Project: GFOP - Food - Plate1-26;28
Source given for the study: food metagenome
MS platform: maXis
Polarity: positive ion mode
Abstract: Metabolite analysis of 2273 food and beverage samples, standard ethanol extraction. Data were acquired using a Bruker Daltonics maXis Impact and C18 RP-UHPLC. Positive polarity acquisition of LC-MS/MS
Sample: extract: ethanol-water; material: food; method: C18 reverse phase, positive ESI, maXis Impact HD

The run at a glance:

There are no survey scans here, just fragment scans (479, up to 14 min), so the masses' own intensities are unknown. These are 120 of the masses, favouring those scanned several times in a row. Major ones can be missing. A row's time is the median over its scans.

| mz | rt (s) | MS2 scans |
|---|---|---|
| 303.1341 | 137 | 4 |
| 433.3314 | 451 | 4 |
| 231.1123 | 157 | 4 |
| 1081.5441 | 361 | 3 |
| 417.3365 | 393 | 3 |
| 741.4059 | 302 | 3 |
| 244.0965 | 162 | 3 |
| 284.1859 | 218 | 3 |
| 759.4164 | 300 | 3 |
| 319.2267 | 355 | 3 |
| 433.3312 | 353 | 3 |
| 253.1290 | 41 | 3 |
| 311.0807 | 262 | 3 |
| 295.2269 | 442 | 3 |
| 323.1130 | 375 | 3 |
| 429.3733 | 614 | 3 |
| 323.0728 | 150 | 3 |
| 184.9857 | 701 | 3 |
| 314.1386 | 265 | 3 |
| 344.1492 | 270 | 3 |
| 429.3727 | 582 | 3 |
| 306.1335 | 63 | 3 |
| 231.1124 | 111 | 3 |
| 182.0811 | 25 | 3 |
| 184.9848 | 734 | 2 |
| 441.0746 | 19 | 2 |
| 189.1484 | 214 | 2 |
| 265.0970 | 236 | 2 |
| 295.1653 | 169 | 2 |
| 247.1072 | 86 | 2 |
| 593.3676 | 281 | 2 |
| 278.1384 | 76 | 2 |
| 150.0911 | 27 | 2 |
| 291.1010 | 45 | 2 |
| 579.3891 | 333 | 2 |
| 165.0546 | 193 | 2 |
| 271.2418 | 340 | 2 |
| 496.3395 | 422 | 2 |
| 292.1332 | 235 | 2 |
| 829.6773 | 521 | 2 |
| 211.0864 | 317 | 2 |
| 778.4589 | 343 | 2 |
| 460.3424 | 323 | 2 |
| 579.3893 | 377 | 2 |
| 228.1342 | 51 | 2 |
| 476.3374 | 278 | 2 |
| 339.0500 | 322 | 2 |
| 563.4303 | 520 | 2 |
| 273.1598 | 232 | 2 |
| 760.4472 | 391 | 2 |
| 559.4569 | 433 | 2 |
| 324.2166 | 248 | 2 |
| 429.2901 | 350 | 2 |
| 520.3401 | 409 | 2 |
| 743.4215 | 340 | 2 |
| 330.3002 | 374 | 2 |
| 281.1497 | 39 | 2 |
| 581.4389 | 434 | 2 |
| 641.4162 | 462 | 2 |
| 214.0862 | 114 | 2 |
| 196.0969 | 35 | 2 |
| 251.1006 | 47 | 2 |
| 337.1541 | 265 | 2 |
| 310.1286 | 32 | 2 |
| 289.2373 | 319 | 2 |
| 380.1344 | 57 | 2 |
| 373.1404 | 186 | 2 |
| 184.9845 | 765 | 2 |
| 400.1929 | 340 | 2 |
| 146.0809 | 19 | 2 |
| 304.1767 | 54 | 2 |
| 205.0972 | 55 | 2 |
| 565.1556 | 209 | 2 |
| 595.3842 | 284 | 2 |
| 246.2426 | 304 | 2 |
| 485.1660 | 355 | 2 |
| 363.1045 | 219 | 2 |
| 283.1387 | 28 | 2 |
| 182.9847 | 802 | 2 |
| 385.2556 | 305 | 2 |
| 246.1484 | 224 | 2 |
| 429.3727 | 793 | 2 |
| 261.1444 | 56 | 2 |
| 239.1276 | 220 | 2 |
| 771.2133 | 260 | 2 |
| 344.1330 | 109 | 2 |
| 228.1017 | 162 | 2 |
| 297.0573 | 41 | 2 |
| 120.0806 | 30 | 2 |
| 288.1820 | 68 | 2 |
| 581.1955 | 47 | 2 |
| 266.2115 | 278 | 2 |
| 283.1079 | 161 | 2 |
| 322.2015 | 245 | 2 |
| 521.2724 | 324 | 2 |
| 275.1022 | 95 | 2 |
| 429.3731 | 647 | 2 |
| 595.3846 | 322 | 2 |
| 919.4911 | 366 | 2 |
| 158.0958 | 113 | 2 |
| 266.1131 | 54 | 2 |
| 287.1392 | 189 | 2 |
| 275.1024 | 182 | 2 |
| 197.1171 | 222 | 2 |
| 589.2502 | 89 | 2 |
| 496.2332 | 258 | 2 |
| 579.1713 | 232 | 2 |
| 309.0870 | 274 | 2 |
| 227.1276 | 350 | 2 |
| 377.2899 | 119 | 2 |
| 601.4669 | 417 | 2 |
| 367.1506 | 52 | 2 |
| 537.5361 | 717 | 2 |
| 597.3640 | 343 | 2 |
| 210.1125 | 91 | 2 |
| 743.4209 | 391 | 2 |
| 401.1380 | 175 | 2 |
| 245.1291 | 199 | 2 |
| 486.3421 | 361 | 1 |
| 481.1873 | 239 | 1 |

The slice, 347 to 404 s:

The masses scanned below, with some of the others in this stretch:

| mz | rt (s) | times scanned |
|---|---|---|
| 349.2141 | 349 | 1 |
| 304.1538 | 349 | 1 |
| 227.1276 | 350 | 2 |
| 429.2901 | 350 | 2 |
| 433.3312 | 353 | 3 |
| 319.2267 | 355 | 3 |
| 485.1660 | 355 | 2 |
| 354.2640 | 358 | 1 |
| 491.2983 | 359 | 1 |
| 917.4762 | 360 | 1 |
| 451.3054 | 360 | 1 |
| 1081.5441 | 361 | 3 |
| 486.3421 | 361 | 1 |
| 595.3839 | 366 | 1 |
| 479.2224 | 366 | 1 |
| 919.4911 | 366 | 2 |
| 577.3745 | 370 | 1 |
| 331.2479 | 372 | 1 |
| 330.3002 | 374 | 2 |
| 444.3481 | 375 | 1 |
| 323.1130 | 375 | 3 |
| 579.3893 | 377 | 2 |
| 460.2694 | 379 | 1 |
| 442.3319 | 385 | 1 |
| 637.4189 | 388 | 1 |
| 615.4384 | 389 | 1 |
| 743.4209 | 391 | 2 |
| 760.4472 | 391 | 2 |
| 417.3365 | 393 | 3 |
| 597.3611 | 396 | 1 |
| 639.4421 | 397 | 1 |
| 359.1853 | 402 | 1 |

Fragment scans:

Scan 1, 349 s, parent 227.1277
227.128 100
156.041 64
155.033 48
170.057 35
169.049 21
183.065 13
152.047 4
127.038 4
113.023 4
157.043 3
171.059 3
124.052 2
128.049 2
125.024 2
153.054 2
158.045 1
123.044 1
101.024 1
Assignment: Likely Allixin, CCCCCc1oc(C)c(OC)c(=O)c1O (C12H18O4, [M+H]+).
Peaks: 113.023 C5H5O3+; 127.038 C6H7O3+; 155.033 C7H7O4+; 156.041 C7H8O4+•; 169.049 C8H9O4+; 170.057 C8H10O4+•; 183.065 C9H11O4+; 227.128 C12H19O4+ precursor
Ranked candidates for C12H18O4 [M+H]+: Allixin, CCCCCc1oc(C)c(OC)c(=O)c1O 0.73; 3-butyl-4,5-dimethoxybenzene-1,2-diol, CCCCc1c(O)c(O)cc(OC)c1OC 0.03; not listed 0.24

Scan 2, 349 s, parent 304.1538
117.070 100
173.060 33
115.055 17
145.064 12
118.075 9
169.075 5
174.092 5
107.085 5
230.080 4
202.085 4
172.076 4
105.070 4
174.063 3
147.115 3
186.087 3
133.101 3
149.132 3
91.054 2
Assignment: Ion formula C17H22NO4+; adduct and structure open.
Peaks: 107.085 C8H11+; 115.055 C9H7+; 117.070 C9H9+; 145.064 C10H9O+; 173.060 C11H9O2+; 202.085 C12H12NO2+; 230.080 C13H12NO3+

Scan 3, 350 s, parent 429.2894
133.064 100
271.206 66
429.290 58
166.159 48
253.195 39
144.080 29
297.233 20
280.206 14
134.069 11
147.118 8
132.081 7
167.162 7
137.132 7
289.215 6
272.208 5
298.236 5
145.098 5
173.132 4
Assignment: Formula candidates: C29H37N2O+, score 0.28; C21H41N4O3S+, score 0.09. Low-mass fragments fit 166.159 C11H20N+, 137.132 C10H17+, 132.081 C9H10N+.

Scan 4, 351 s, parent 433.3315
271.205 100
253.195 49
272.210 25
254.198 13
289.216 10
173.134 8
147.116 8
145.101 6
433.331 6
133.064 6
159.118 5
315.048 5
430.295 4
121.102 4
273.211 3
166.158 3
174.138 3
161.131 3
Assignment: Tentatively Gitogenin, CC1CCC2(OC1)OC1CC3C4CCC5CC(O)C(O)CC5(C)C4CCC3(C)C1C2C or a related isomer (C27H44O4, [M+H]+).
Peaks: 133.064 C9H9O+; 145.101 C11H13+; 147.116 C11H15+; 271.205 C19H27O+; 289.216 C19H29O2+; 433.331 C27H45O4+ precursor
Ranked candidates for C27H44O4 [M+H]+: Gitogenin, CC1CCC2(OC1)OC1CC3C4CCC5CC(O)C(O)CC5(C)C4CCC3(C)C1C2C 0.22; Rockogenin, CC1CCC2(OC1)OC1CC3C4CCC5CC(O)CCC5(C)C4CC(O)C3(C)C1C2C 0.07; Chlorogenin, CC1CCC2(OC1)OC1CC3C4CC(O)C5CC(O)CCC5(C)C4CCC3(C)C1C2C 0.05; 5beta-spirostan-1beta,3alpha-diol, CC1CCC2(OC1)OC1CC3C4CCC5CC(O)CC(O)C5(C)C4CCC3(C)C1C2C 0.04; not listed 0.62

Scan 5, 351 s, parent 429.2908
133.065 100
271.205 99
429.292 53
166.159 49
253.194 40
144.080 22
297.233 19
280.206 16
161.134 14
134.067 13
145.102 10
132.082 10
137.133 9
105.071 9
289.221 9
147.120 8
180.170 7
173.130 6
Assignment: Low-mass fragments fit 166.159 C11H20N+.

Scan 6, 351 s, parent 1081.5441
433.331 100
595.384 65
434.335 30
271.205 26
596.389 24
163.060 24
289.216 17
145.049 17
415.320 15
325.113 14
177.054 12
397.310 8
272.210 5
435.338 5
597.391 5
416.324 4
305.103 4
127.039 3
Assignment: Tentatively CC(CCC1(O)OC2CC3C4CCC5CC(OC6OC(CO)C(OC7OC(CO)C(O)C(O)C7OC7OC(CO)C(O)C(O)C7O)C(O)C6O)C(O)CC5(C)C4CCC3(C)C2C1C)COC1OC(CO)C(O)C(O)C1O or a related isomer (C51H86O25, [M+H-H2O]+).
Peaks: 145.049 C6H9O4+; 163.060 C6H11O5+; 177.054 C10H9O3+; 271.205 C19H27O+; 289.216 C19H29O2+; 325.113 C12H21O10+; 397.310 C27H41O2+; 415.320 C27H43O3+; 433.331 C27H45O4+; 595.384 C33H55O9+

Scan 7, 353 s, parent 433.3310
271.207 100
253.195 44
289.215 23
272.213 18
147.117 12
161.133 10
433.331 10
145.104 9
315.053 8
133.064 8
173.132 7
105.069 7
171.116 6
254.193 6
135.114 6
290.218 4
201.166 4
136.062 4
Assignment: Ion formula C27H45O4+; adduct and structure open. This scan alone may not settle the call.

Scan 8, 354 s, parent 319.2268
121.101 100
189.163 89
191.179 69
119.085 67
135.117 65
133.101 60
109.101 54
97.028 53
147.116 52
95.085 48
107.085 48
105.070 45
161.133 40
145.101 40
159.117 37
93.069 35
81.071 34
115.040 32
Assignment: Ion formula C20H31O3+; adduct and structure open.
Peaks: 81.071 C6H9+; 93.069 C7H9+; 95.085 C7H11+; 97.028 C5H5O2+; 105.070 C8H9+; 107.085 C8H11+; 109.101 C8H13+; 119.085 C9H11+; 121.101 C9H13+; 133.101 C10H13+; 135.117 C10H15+; 145.101 C11H13+; 147.116 C11H15+; 159.117 C12H15+; 161.133 C12H17+; 189.163 C14H21+; 191.179 C14H23+

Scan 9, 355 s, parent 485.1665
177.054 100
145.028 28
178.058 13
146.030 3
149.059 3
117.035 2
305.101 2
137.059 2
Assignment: Ion formula C22H29O12+; adduct and structure open.
Peaks: 145.028 C9H5O2+; 177.054 C10H9O3+

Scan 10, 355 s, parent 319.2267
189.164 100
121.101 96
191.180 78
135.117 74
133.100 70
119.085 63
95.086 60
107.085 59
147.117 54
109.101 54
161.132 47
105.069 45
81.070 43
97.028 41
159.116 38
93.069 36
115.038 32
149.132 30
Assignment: Ion formula C20H31O3+; adduct and structure open.
Peaks: 81.070 C6H9+; 93.069 C7H9+; 95.086 C7H11+; 97.028 C5H5O2+; 105.069 C8H9+; 107.085 C8H11+; 109.101 C8H13+; 115.038 C5H7O3+; 119.085 C9H11+; 121.101 C9H13+; 133.100 C10H13+; 135.117 C10H15+; 147.117 C11H15+; 149.132 C11H17+; 159.116 C12H15+; 161.132 C12H17+; 189.164 C14H21+; 191.180 C14H23+

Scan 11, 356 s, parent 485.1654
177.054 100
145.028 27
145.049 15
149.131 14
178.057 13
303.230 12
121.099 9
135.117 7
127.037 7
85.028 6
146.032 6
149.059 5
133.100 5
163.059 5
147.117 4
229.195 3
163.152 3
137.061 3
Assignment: Ion formula C22H29O12+; adduct and structure open.
Peaks: 85.028 C4H5O2+; 133.100 C10H13+; 135.117 C10H15+; 145.028 C9H5O2+; 145.049 C6H9O4+; 149.059 C9H9O2+; 177.054 C10H9O3+

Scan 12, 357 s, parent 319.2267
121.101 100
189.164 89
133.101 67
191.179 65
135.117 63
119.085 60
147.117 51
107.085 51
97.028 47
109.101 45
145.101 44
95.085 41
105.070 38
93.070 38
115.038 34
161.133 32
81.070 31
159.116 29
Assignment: Ion formula C20H31O3+; adduct and structure open.
Peaks: 81.070 C6H9+; 93.070 C7H9+; 95.085 C7H11+; 97.028 C5H5O2+; 105.070 C8H9+; 107.085 C8H11+; 109.101 C8H13+; 115.038 C5H7O3+; 119.085 C9H11+; 121.101 C9H13+; 133.101 C10H13+; 135.117 C10H15+; 145.101 C11H13+; 147.117 C11H15+; 159.116 C12H15+; 161.133 C12H17+; 189.164 C14H21+; 191.179 C14H23+

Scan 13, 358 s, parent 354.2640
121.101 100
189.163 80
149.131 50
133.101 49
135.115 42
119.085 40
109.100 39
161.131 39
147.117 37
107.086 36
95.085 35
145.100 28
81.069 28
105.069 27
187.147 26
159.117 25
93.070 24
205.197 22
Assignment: Likely formula C20H32O4 ([M+NH4]+, ion C20H36NO4+).
Peaks: 81.069 C6H9+; 93.070 C7H9+; 95.085 C7H11+; 105.069 C8H9+; 107.086 C8H11+; 109.100 C8H13+; 119.085 C9H11+; 121.101 C9H13+; 133.101 C10H13+; 145.100 C11H13+; 147.117 C11H15+; 159.117 C12H15+; 161.131 C12H17+; 187.147 C14H19+; 189.163 C14H21+

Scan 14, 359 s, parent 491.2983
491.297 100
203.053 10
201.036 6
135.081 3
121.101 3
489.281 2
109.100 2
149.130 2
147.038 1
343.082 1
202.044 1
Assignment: Ion formula C26H44NaO7+; adduct and structure open.
Peaks: 121.101 C9H13+; 201.036 C6H10NaO6+; 203.053 C6H12NaO6+; 491.297 C26H44NaO7+ precursor

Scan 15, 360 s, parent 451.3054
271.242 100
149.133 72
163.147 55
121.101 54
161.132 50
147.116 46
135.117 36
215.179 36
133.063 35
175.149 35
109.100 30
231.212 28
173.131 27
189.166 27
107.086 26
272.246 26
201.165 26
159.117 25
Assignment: Tentative composition C26H43O6+.
Peaks: 107.086 C8H11+; 109.100 C8H13+; 121.101 C9H13+; 135.117 C10H15+; 147.116 C11H15+; 149.133 C11H17+; 159.117 C12H15+; 161.132 C12H17+; 163.147 C12H19+; 173.131 C13H17+; 215.179 C16H23+; 271.242 C20H31+

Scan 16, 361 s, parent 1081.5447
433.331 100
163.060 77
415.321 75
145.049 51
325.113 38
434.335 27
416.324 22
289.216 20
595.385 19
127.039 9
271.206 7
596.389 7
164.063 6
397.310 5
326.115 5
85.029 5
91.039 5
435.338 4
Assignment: Ion formula C51H85O24+; adduct and structure open.
Peaks: 85.029 C4H5O2+; 91.039 C3H7O3+; 127.039 C6H7O3+; 145.049 C6H9O4+; 163.060 C6H11O5+; 271.206 C19H27O+; 289.216 C19H29O2+; 325.113 C12H21O10+; 397.310 C27H41O2+; 415.321 C27H43O3+; 433.331 C27H45O4+; 595.385 C33H55O9+

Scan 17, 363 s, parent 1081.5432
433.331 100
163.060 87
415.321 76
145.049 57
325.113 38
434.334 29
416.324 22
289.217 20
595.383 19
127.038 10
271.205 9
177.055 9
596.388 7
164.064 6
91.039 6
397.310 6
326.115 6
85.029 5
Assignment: Ion formula C51H85O24+; adduct and structure open.
Peaks: 85.029 C4H5O2+; 91.039 C3H7O3+; 127.038 C6H7O3+; 145.049 C6H9O4+; 163.060 C6H11O5+; 177.055 C10H9O3+; 271.205 C19H27O+; 289.217 C19H29O2+; 325.113 C12H21O10+; 397.310 C27H41O2+; 415.321 C27H43O3+; 433.331 C27H45O4+; 595.383 C33H55O9+

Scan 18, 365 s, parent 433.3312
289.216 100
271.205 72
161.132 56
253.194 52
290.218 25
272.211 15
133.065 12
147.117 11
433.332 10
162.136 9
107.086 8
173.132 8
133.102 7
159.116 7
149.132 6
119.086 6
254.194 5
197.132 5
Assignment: Likely Chlorogenin, CC1CCC2(OC1)OC1CC3C4CC(O)C5CC(O)CCC5(C)C4CCC3(C)C1C2C or a close isomer (C27H44O4, [M+H]+).
Peaks: 107.086 C8H11+; 133.065 C9H9O+; 147.117 C11H15+; 149.132 C11H17+; 159.116 C12H15+; 161.132 C12H17+; 173.132 C13H17+; 197.132 C15H17+; 271.205 C19H27O+; 289.216 C19H29O2+; 433.332 C27H45O4+ precursor

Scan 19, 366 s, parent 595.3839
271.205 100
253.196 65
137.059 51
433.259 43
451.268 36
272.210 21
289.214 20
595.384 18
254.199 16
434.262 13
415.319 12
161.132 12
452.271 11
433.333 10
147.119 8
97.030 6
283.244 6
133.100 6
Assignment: Likely formula C33H54O9 ([M+H]+, ion C33H55O9+).
Peaks: 133.100 C10H13+; 137.059 C8H9O2+; 161.132 C12H17+; 271.205 C19H27O+; 415.319 C27H43O3+; 433.259 C25H37O6+; 451.268 C25H39O7+; 595.384 C33H55O9+ precursor

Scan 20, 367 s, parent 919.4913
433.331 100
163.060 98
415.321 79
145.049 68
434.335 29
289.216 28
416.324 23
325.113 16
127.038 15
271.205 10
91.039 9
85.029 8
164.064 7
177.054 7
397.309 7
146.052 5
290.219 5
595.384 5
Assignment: Likely formula C45H74O19 ([M+H]+, ion C45H75O19+).
Peaks: 85.029 C4H5O2+; 91.039 C3H7O3+; 127.038 C6H7O3+; 145.049 C6H9O4+; 163.060 C6H11O5+; 177.054 C10H9O3+; 271.205 C19H27O+; 289.216 C19H29O2+; 325.113 C12H21O10+; 397.309 C27H41O2+; 415.321 C27H43O3+; 433.331 C27H45O4+; 595.384 C33H55O9+
Ranked candidates for C45H74O19 [M+H]+: CC1=C(CCC(C)COC2OC(CO)C(O)C(O)C2O)OC2CC3C4CCC5CC(OC6OC(CO)C(O)C(O)C6OC6OC(CO)C(O)C(O)C6O)C(O)CC5(C)C4CCC3(C)C12 0.04; CC1CCC2(OC1)OC1CC3C4CCC5CC(OC6OC(CO)C(O)C(OC7OC(CO)C(O)C(O)C7OC7OC(CO)C(O)C(O)C7O)C6O)C(O)CC5(C)C4CCC3(C)C1C2C 0.04; CC1CCC2(OC1)OC1CC3C4CCC5CC(OC6OC(CO)C(OC7OC(CO)C(O)C(O)C7O)C(O)C6OC6OC(CO)C(O)C(O)C6O)C(O)CC5(C)C4CCC3(C)C1C2C 0.03; not listed 0.89

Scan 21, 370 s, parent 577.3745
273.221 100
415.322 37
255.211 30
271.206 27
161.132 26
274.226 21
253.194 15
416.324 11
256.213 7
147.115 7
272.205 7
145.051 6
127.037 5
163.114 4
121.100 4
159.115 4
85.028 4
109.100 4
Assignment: Ion formula C33H53O8+; adduct and structure open.
Peaks: 85.028 C4H5O2+; 109.100 C8H13+; 161.132 C12H17+; 253.194 C19H25+; 255.211 C19H27+; 271.206 C19H27O+; 273.221 C19H29O+; 415.322 C27H43O3+

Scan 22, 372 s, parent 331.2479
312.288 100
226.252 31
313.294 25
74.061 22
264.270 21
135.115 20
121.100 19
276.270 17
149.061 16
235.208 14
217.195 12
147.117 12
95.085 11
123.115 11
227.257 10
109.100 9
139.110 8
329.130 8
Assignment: Tentative composition C18H35O5+.

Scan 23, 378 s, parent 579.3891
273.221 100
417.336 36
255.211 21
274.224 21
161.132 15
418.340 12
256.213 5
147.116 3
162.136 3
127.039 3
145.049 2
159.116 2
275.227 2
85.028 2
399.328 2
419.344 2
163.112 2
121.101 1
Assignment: Likely Timosaponin a1, CC1CCC2(OC1)OC1CC3C4CCC5CC(OC6OC(CO)C(O)C(O)C6O)CCC5(C)C4CCC3(C)C1C2C or a close isomer (C33H54O8, [M+H]+).
Peaks: 161.132 C12H17+; 255.211 C19H27+; 273.221 C19H29O+; 417.336 C27H45O3+
Ranked candidates: Timosaponin a1, CC1CCC2(OC1)OC1CC3C4CCC5CC(OC6OC(CO)C(O)C(O)C6O)CCC5(C)C4CCC3(C)C1C2C as [M+H]+ 0.10; Asparagoside B, CC(CCC1(O)OC2CC3C4CCC5CC(O)CCC5(C)C4CCC3(C)C2C1C)COC1OC(CO)C(O)C(O)C1O as [M+H-H2O]+ 0.07; not listed 0.83

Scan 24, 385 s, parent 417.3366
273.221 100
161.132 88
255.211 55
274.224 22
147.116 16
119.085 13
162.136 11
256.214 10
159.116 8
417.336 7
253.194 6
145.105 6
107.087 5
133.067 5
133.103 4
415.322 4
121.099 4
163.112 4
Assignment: Tigogenin, CC1CCC2(OC1)OC1CC3C4CCC5CC(O)CCC5(C)C4CCC3(C)C1C2C or a close isomer (C27H44O3, [M+H]+). Likely class: Prenol lipids.
Peaks: 119.085 C9H11+; 147.116 C11H15+; 159.116 C12H15+; 161.132 C12H17+; 163.112 C11H15O+; 273.221 C19H29O+; 417.336 C27H45O3+ precursor
Ranked candidates for C27H44O3 [M+H]+: Tigogenin, CC1CCC2(OC1)OC1CC3C4CCC5CC(O)CCC5(C)C4CCC3(C)C1C2C 0.46; CC1CCC2(OC1)OC1CC3C4CCC5CCC(O)CC5(C)C4CCC3(C)C1C2C 0.09; CC1=C(CCC(C)CO)OC2CC3C4CCC5CC(O)CCC5(C)C4CCC3(C)C12 0.03; not listed 0.42

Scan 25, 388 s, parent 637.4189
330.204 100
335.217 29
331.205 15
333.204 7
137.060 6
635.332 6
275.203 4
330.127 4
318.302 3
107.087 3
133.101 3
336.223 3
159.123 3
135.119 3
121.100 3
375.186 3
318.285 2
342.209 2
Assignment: Tentative composition C36H58N2NaO6+.
Peaks: 137.060 C8H9O2+; 330.204 C18H29NNaO3+; 333.204 C18H30NaO4+

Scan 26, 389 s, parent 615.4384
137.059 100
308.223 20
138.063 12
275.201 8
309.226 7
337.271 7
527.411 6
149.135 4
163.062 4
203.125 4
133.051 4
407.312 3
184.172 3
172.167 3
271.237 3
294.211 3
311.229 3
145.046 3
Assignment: Ion formula C36H59N2O6+; adduct and structure open.
Peaks: 137.059 C8H9O2+; 275.201 C18H27O2+; 527.411 C34H55O4+

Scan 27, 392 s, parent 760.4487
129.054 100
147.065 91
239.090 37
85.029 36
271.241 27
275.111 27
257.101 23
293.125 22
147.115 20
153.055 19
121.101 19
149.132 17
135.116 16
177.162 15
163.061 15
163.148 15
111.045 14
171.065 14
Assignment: Ion formula C38H66NO14+; adduct and structure open.
Peaks: 85.029 C4H5O2+; 121.101 C9H13+; 129.054 C6H9O3+; 135.116 C10H15+; 147.065 C6H11O4+; 149.132 C11H17+; 153.055 C8H9O3+; 163.148 C12H19+; 171.065 C8H11O4+; 239.090 C12H15O5+; 257.101 C12H17O6+; 271.241 C20H31+; 275.111 C12H19O7+; 293.125 C15H19NO5+•

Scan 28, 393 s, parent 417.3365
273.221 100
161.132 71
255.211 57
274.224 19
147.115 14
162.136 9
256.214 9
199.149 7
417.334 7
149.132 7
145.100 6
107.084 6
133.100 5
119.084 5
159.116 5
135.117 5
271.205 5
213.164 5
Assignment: Formula C27H44O3, ion [M+H]+. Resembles Tigogenin (CC1CCC2(OC1)OC1CC3C4CCC5CC(O)CCC5(C)C4CCC3(C)C1C2C) but not peak for peak; possibly an isomer.
Peaks: 119.084 C9H11+; 133.100 C10H13+; 135.117 C10H15+; 145.100 C11H13+; 149.132 C11H17+; 159.116 C12H15+; 161.132 C12H17+; 199.149 C15H19+; 213.164 C16H21+; 255.211 C19H27+; 273.221 C19H29O+; 417.334 C27H45O3+ precursor

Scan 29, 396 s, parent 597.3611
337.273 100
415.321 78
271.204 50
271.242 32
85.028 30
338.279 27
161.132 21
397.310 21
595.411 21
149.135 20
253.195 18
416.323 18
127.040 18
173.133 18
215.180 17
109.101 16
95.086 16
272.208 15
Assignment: Tentative composition C36H53O5S+.
Peaks: 85.028 C4H5O2+; 95.086 C7H11+; 109.101 C8H13+; 161.132 C12H17+; 173.133 C13H17+; 253.195 C19H25+; 271.242 C20H31+; 337.273 C21H37O3+; 397.310 C27H41O2+; 415.321 C27H43O3+

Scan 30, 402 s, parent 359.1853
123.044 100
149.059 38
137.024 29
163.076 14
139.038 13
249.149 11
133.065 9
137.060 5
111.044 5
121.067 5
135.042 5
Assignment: Tentative composition C21H27O5+. Another ion of the same compound would help confirm this.
Peaks: 111.044 C6H7O2+; 123.044 C7H7O2+; 133.065 C9H9O+; 137.060 C8H9O2+; 139.038 C7H7O3+; 149.059 C9H9O2+

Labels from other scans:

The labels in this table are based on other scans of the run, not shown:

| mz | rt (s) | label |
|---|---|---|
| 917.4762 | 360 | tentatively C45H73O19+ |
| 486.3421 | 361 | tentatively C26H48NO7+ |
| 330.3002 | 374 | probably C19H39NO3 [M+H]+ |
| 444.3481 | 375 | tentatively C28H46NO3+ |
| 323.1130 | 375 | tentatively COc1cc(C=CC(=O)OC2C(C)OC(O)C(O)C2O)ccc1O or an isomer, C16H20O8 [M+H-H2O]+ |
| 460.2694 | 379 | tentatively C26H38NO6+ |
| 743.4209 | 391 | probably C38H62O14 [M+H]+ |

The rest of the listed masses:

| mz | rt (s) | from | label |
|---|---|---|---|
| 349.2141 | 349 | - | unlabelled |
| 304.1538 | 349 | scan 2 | C17H22NO4+ |
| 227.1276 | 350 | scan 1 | likely Allixin, C12H18O4 [M+H]+ |
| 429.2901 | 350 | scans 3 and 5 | unlabelled |
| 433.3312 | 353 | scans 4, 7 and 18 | likely Chlorogenin or an isomer, C27H44O4 [M+H]+ |
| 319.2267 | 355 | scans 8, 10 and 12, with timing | probably [M+H-H2O]+ of the molecule that gives 354.2640 (C20H32O4) |
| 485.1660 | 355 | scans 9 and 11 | C22H29O12+ |
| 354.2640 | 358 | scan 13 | probably C20H32O4 [M+NH4]+ |
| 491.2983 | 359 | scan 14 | C26H44NaO7+ |
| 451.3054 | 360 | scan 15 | tentatively C26H43O6+ |
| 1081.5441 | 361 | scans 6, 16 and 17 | tentatively CC(CCC1(O)OC2CC3C4CCC5CC(OC6OC(CO)C(OC7OC(CO)C(O)C(O)C7OC7OC(CO)C(O)C(O)C7O)C(O)C6O)C(O)CC5(C)C4CCC3(C)C2C1C)COC1OC(CO)C(O)C(O)C1O or an isomer, C51H86O25 [M+H-H2O]+ |
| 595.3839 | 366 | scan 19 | probably C33H54O9 [M+H]+ |
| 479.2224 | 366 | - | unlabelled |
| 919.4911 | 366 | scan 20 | probably C45H74O19 [M+H]+ |
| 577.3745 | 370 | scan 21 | C33H53O8+ |
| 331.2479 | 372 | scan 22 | tentatively C18H35O5+ |
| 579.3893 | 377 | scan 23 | likely Timosaponin a1 or an isomer, C33H54O8 [M+H]+ |
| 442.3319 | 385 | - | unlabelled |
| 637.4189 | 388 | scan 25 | tentatively C36H58N2NaO6+ |
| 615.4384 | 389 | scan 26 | C36H59N2O6+ |
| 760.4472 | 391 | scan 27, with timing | probably [M+NH4]+ of the molecule that gives 743.4209 (C38H62O14) |
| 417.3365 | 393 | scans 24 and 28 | Tigogenin or an isomer, C27H44O3 [M+H]+ |
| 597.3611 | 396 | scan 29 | tentatively C36H53O5S+ |
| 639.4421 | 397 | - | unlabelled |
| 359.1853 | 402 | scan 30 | tentatively C21H27O5+ |

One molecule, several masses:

- At 358 s, 2 masses probably come from one molecule, C20H32O4: 354.2640 [M+NH4]+ and 319.2267 [M+H-H2O]+.
- At 391 s, 2 masses probably come from one molecule, C38H62O14: 743.4209 [M+H]+ and 760.4472 [M+NH4]+.